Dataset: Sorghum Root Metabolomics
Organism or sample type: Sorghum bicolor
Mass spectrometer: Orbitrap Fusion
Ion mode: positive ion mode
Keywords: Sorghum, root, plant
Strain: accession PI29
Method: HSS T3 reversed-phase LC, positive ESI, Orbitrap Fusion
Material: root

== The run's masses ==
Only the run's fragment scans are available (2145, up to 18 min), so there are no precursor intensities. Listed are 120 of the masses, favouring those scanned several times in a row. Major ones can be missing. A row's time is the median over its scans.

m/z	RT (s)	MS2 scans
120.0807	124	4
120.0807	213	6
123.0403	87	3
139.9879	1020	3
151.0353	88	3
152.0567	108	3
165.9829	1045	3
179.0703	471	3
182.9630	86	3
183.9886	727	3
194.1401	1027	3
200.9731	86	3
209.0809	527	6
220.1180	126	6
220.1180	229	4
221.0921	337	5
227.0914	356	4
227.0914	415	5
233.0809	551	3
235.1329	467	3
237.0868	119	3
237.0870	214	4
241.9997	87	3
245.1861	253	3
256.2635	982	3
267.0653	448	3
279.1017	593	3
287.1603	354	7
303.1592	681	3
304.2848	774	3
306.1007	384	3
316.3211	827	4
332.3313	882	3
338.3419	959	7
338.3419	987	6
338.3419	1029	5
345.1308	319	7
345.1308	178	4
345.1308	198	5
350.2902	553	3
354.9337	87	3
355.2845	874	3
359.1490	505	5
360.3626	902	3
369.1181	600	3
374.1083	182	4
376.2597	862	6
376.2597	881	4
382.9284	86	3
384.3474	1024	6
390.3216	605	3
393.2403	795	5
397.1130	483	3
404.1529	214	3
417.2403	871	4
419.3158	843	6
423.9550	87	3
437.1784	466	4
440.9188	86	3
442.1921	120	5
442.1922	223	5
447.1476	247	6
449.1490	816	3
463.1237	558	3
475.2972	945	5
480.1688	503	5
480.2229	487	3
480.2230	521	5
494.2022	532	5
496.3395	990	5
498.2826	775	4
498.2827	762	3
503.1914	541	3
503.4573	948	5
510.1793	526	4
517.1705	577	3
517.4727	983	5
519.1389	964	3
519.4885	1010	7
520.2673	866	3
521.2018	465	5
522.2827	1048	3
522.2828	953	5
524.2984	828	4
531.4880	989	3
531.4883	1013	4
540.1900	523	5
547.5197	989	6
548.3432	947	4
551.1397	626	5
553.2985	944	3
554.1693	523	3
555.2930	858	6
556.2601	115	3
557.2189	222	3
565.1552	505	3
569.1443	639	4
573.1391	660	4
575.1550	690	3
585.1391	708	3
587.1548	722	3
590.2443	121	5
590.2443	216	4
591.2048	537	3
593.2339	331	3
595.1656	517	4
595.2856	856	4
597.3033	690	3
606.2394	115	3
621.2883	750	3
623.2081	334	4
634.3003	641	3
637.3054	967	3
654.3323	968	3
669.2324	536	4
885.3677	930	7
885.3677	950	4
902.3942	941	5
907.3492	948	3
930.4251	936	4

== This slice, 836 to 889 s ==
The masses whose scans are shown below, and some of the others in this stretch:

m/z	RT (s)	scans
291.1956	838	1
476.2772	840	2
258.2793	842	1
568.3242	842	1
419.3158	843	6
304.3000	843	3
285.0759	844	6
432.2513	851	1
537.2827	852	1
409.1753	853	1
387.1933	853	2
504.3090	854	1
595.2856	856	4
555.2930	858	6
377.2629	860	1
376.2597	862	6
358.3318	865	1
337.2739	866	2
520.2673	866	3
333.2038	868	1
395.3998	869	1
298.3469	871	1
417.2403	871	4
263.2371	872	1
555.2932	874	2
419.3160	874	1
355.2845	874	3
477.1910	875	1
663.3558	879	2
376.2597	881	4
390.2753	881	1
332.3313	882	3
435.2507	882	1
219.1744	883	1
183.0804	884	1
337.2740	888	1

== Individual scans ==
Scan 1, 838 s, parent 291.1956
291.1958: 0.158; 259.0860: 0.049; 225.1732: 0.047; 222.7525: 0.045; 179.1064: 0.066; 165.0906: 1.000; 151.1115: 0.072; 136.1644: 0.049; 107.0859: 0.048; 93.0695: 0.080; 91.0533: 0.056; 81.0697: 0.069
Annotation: Composition C18H27O3+; not identified further.
Assigned peaks:
- 81.0697 C6H9+
- 91.0533 C7H7+
- 93.0695 C7H9+
- 107.0859 C8H11+
- 151.1115 C10H15O+
- 165.0906 C10H13O2+
- 179.1064 C11H15O2+
- 291.1958 C18H27O3+ precursor

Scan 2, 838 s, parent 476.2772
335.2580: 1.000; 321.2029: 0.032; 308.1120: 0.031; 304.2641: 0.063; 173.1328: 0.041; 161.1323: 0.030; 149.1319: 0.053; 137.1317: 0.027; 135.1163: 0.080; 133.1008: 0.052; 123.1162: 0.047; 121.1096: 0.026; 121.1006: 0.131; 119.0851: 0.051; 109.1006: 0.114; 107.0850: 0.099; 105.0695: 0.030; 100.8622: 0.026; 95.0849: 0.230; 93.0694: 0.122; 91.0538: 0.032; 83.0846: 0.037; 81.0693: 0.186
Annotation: Lipid: LPE 18:3 (C23H42NO7P, [M+H]+).
Assigned peaks:
- 81.0693 C6H9+
- 93.0694 C7H9+
- 95.0849 C7H11+
- 107.0850 C8H11+
- 109.1006 C8H13+
- 119.0851 C9H11+
- 121.1006 C9H13+
- 123.1162 C9H15+
- 133.1008 C10H13+
- 135.1163 C10H15+
- 149.1319 C11H17+
- 173.1328 C13H17+
- 335.2580 C21H35O3+

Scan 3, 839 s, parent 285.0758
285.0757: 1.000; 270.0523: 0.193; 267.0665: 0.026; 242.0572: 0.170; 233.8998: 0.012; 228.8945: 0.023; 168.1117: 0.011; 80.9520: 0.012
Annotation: Composition C16H13O5+; not identified further. Possibly formed in the source.
Assigned peaks:
- 242.0572 C14H10O4+•
- 270.0523 C15H10O5+•
- 285.0757 C16H13O5+ precursor

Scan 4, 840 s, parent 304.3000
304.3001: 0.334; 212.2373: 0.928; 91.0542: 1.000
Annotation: Benzododecinium, CCCCCCCCCCCC[N+](C)(C)Cc1ccccc1 or a close isomer (C21H38N, [M]+). Likely class: Benzene and substituted derivatives.
Assigned peaks:
- 91.0542 C7H7+
- 212.2373 C14H30N+ (C7H8 lost)
- 304.3001 C21H38N+ precursor

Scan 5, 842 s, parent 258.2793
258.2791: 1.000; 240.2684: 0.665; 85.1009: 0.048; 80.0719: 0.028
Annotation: C16H36NO+; most likely C16H35NO as [M+H]+. No structure assigned.
Assigned peaks:
- 85.1009 C6H13+
- 240.2684 C16H34N+ (H2O lost)
- 258.2791 C16H36NO+ precursor
Candidates for C16H35NO [M+H]+, with the chance of each:
- 16-aminohexadecan-1-ol, NCCCCCCCCCCCCCCCCO 10%
- 1-(tridecylamino)propan-2-ol, CCCCCCCCCCCCCNCC(C)O 8%
- none of these 82%

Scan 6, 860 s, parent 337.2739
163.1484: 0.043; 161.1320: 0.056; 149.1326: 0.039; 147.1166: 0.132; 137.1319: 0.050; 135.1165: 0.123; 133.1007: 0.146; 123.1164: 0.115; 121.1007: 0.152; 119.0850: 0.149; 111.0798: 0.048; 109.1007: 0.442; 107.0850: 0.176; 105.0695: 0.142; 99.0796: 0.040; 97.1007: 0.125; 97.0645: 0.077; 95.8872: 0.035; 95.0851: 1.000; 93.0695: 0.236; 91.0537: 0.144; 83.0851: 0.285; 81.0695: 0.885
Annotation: Composition C21H37O3+; not identified further.
Assigned peaks:
- 81.0695 C6H9+
- 83.0851 C6H11+
- 91.0537 C7H7+
- 93.0695 C7H9+
- 95.0851 C7H11+
- 97.0645 C6H9O+
- 97.1007 C7H13+
- 105.0695 C8H9+
- 107.0850 C8H11+
- 109.1007 C8H13+
- 111.0798 C7H11O+
- 119.0850 C9H11+
- 121.1007 C9H13+
- 123.1164 C9H15+
- 133.1007 C10H13+
- 135.1165 C10H15+
- 137.1319 C10H17+
- 147.1166 C11H15+
- 161.1320 C12H17+
- 163.1484 C12H19+

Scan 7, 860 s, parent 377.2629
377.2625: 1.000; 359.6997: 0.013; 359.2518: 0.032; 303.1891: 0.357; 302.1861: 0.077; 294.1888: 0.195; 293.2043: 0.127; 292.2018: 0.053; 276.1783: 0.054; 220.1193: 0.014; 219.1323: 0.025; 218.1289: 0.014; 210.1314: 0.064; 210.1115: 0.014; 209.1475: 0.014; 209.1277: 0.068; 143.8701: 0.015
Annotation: Composition C21H34N3O3+; not identified further. What was isolated is the M+1 isotope of that ion.

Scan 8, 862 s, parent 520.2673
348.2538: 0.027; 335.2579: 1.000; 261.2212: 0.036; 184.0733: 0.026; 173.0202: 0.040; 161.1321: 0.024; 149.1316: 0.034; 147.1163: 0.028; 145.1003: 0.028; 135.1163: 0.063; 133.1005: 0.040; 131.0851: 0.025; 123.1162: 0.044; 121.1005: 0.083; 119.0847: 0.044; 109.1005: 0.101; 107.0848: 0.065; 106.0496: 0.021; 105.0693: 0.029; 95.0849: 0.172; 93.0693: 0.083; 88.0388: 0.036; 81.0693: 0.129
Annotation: Composition C24H43NO9P+; not identified further. Likely class: Glycerophospholipids.
Assigned peaks:
- 81.0693 C6H9+
- 93.0693 C7H9+
- 95.0849 C7H11+
- 107.0848 C8H11+
- 109.1005 C8H13+
- 119.0847 C9H11+
- 121.1005 C9H13+
- 123.1162 C9H15+
- 133.1005 C10H13+
- 135.1163 C10H15+
- 335.2579 C21H35O3+

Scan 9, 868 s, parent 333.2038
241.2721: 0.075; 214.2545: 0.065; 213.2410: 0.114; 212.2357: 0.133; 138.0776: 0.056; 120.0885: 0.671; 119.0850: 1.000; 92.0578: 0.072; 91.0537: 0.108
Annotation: C18H30NaO4+; most likely C18H30O4 as [M+Na]+. No structure assigned.
Assigned peaks:
- 91.0537 C7H7+
- 119.0850 C9H11+

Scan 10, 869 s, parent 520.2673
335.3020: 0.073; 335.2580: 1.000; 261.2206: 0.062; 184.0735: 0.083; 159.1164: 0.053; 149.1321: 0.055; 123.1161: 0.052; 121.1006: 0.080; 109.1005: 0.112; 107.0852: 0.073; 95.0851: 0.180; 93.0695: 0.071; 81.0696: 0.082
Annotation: Composition C24H43NO9P+; not identified further. Likely class: Glycerophospholipids.
Assigned peaks:
- 81.0696 C6H9+
- 93.0695 C7H9+
- 95.0851 C7H11+
- 107.0852 C8H11+
- 109.1005 C8H13+
- 121.1006 C9H13+
- 123.1161 C9H15+
- 149.1321 C11H17+
- 159.1164 C12H15+
- 184.0735 C5H15NO4P+
- 261.2206 C18H29O+
- 335.2580 C21H35O3+

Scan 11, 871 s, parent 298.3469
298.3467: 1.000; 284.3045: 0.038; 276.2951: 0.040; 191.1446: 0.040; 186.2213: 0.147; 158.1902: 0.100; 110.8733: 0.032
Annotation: Composition C20H44N+; not identified further. Likely class: Organonitrogen compounds.
Assigned peaks:
- 158.1902 C10H24N+
- 186.2213 C12H28N+
- 298.3467 C20H44N+ precursor

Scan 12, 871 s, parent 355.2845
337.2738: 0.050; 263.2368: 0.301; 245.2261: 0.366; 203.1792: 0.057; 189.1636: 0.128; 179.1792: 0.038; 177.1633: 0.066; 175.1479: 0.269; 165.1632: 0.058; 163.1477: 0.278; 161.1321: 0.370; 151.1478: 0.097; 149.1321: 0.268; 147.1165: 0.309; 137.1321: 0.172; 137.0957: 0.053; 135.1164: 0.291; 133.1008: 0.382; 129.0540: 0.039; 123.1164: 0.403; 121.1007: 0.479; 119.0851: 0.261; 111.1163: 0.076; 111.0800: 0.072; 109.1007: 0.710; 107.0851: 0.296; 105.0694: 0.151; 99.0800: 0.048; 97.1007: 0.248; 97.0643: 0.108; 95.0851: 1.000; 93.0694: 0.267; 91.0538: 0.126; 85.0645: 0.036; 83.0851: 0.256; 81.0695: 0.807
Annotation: Composition C21H39O4+; not identified further.
Assigned peaks:
- 81.0695 C6H9+
- 83.0851 C6H11+
- 91.0538 C7H7+
- 93.0694 C7H9+
- 95.0851 C7H11+
- 97.0643 C6H9O+
- 97.1007 C7H13+
- 99.0800 C6H11O+
- 105.0694 C8H9+
- 107.0851 C8H11+
- 109.1007 C8H13+
- 111.0800 C7H11O+
- 111.1163 C8H15+
- 119.0851 C9H11+
- 121.1007 C9H13+
- 123.1164 C9H15+
- 133.1008 C10H13+
- 135.1164 C10H15+
- 137.0957 C9H13O+
- 137.1321 C10H17+
- 147.1165 C11H15+
- 149.1321 C11H17+
- 151.1478 C11H19+
- 161.1321 C12H17+
- 163.1477 C12H19+
- 165.1632 C12H21+
- 175.1479 C13H19+
- 177.1633 C13H21+
- 189.1636 C14H21+
- 245.2261 C18H29+
- 263.2368 C18H31O+ (C3H8O3 lost)

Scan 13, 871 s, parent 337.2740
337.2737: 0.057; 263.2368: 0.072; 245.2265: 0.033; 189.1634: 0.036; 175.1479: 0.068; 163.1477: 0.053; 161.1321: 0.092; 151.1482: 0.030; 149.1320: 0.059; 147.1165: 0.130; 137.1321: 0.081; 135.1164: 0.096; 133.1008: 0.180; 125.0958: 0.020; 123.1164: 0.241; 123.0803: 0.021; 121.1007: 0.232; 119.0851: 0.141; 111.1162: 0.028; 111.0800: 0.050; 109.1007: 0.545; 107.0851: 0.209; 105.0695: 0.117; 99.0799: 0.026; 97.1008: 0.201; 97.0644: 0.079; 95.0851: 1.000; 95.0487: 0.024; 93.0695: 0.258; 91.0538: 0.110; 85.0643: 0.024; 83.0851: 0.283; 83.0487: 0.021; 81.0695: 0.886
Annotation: Composition C21H37O3+; not identified further.
Assigned peaks:
- 81.0695 C6H9+
- 83.0851 C6H11+
- 91.0538 C7H7+
- 93.0695 C7H9+
- 95.0851 C7H11+
- 97.0644 C6H9O+
- 97.1008 C7H13+
- 105.0695 C8H9+
- 107.0851 C8H11+
- 109.1007 C8H13+
- 111.0800 C7H11O+
- 119.0851 C9H11+
- 121.1007 C9H13+
- 123.1164 C9H15+
- 133.1008 C10H13+
- 135.1164 C10H15+
- 137.1321 C10H17+
- 147.1165 C11H15+
- 149.1320 C11H17+
- 161.1321 C12H17+
- 163.1477 C12H19+
- 175.1479 C13H19+
- 263.2368 C18H31O+ (C3H6O2 lost)
- 337.2737 C21H37O3+ precursor

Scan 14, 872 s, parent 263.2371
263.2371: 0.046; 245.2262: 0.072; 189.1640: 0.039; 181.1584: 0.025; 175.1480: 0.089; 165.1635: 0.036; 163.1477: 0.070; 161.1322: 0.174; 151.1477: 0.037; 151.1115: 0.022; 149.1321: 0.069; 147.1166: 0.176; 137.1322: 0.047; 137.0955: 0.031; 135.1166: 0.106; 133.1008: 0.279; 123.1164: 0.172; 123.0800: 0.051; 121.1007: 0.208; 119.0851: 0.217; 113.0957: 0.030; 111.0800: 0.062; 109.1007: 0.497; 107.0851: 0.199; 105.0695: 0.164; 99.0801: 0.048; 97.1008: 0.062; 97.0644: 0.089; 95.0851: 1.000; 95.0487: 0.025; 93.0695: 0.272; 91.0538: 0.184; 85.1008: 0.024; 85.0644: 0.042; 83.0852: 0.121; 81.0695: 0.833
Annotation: Composition C18H31O+; not identified further.
Assigned peaks:
- 81.0695 C6H9+
- 83.0852 C6H11+
- 85.0644 C5H9O+
- 91.0538 C7H7+
- 93.0695 C7H9+
- 95.0851 C7H11+
- 97.0644 C6H9O+
- 97.1008 C7H13+
- 99.0801 C6H11O+
- 105.0695 C8H9+
- 107.0851 C8H11+
- 109.1007 C8H13+
- 111.0800 C7H11O+
- 119.0851 C9H11+
- 121.1007 C9H13+
- 123.0800 C8H11O+
- 123.1164 C9H15+
- 133.1008 C10H13+
- 135.1166 C10H15+
- 137.1322 C10H17+
- 147.1166 C11H15+
- 149.1321 C11H17+
- 161.1322 C12H17+
- 163.1477 C12H19+
- 175.1480 C13H19+ (C5H12O lost)
- 245.2262 C18H29+ (H2O lost)
- 263.2371 C18H31O+ precursor

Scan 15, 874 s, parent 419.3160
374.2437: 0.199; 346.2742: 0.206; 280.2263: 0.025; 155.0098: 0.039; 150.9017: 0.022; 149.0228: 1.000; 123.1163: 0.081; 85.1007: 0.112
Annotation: C26H43O4+; most likely C26H42O4 as [M+H]+. No structure assigned. Likely class: Benzene and substituted derivatives.
Assigned peaks:
- 85.1007 C6H13+
- 123.1163 C9H15+
- 149.0228 C8H5O3+

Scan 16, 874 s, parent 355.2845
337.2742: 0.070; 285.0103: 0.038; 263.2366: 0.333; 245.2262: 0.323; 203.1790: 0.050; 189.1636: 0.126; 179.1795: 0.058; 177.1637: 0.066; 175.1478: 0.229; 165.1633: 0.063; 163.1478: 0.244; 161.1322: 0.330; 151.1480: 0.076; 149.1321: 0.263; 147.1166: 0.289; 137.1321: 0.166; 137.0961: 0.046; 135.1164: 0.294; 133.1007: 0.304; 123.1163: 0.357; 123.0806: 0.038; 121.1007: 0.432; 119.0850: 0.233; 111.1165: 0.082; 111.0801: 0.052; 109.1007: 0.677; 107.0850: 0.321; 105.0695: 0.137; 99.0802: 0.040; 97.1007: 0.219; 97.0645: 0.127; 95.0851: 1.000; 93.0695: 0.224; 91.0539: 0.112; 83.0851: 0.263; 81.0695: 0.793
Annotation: Composition C21H39O4+; not identified further.
Assigned peaks:
- 81.0695 C6H9+
- 83.0851 C6H11+
- 91.0539 C7H7+
- 93.0695 C7H9+
- 95.0851 C7H11+
- 97.0645 C6H9O+
- 97.1007 C7H13+
- 105.0695 C8H9+
- 107.0850 C8H11+
- 109.1007 C8H13+
- 111.0801 C7H11O+
- 111.1165 C8H15+
- 119.0850 C9H11+
- 121.1007 C9H13+
- 123.1163 C9H15+
- 133.1007 C10H13+
- 135.1164 C10H15+
- 137.0961 C9H13O+
- 137.1321 C10H17+
- 147.1166 C11H15+
- 149.1321 C11H17+
- 151.1480 C11H19+
- 161.1322 C12H17+
- 163.1478 C12H19+
- 165.1633 C12H21+
- 175.1478 C13H19+
- 177.1637 C13H21+
- 179.1795 C13H23+
- 189.1636 C14H21+
- 245.2262 C18H29+
- 263.2366 C18H31O+ (C3H8O3 lost)

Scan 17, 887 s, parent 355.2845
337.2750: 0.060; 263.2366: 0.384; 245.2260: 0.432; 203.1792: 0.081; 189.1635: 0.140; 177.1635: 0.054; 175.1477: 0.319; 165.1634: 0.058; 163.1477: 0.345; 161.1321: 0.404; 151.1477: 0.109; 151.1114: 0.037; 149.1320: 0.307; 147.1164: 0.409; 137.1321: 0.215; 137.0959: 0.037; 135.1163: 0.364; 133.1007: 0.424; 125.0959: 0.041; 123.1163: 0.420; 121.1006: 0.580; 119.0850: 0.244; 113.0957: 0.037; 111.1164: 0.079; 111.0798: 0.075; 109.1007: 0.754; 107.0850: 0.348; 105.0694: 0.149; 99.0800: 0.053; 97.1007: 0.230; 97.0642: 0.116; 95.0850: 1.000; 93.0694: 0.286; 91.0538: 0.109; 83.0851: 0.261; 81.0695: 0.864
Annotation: C21H39O4+; most likely C21H38O4 as [M+H]+. No structure assigned. Likely class: Fatty Acyls.
Assigned peaks:
- 81.0695 C6H9+
- 83.0851 C6H11+
- 91.0538 C7H7+
- 93.0694 C7H9+
- 95.0850 C7H11+
- 97.0642 C6H9O+
- 97.1007 C7H13+
- 99.0800 C6H11O+
- 105.0694 C8H9+
- 107.0850 C8H11+
- 109.1007 C8H13+
- 111.0798 C7H11O+
- 111.1164 C8H15+
- 119.0850 C9H11+
- 121.1006 C9H13+
- 123.1163 C9H15+
- 125.0959 C8H13O+
- 133.1007 C10H13+
- 135.1163 C10H15+
- 137.1321 C10H17+
- 147.1164 C11H15+
- 149.1320 C11H17+
- 151.1477 C11H19+
- 161.1321 C12H17+
- 163.1477 C12H19+
- 165.1634 C12H21+
- 175.1477 C13H19+
- 177.1635 C13H21+
- 189.1635 C14H21+
- 245.2260 C18H29+
- 263.2366 C18H31O+ (C3H8O3 lost)

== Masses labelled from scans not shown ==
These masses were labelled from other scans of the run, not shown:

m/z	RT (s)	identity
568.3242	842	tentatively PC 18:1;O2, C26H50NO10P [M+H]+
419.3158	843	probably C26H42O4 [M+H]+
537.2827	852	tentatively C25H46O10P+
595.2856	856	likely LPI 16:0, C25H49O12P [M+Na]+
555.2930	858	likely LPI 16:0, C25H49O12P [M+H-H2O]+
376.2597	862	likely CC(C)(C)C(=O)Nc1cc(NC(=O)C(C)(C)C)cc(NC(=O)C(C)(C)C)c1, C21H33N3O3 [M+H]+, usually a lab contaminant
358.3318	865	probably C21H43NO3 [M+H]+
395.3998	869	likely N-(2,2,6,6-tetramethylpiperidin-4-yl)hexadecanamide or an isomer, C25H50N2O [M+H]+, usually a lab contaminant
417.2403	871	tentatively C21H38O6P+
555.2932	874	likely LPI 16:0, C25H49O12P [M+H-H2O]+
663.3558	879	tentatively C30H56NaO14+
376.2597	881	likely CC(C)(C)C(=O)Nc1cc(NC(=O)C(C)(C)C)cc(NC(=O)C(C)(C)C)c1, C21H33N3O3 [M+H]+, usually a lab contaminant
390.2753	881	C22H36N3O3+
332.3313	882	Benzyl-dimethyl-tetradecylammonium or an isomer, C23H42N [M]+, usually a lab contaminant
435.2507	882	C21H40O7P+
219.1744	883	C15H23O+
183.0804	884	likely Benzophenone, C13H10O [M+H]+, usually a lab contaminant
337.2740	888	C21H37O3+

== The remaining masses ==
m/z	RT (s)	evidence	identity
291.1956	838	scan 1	C18H27O3+
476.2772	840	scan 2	LPE 18:3, C23H42NO7P [M+H]+
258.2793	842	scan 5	probably C16H35NO [M+H]+
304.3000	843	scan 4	Benzododecinium or an isomer, C21H38N [M]+, usually a lab contaminant
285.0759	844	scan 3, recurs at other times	C16H13O5+ (perhaps background, or a peak's tail)
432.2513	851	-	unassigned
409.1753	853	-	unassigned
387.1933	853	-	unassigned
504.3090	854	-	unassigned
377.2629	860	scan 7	perhaps an isotope peak of C21H34N3O3+
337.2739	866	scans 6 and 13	C21H37O3+
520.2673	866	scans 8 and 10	C24H43NO9P+
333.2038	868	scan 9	probably C18H30O4 [M+Na]+
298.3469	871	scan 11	C20H44N+
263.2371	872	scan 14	C18H31O+
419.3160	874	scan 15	probably C26H42O4 [M+H]+
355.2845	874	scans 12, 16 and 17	probably C21H38O4 [M+H]+
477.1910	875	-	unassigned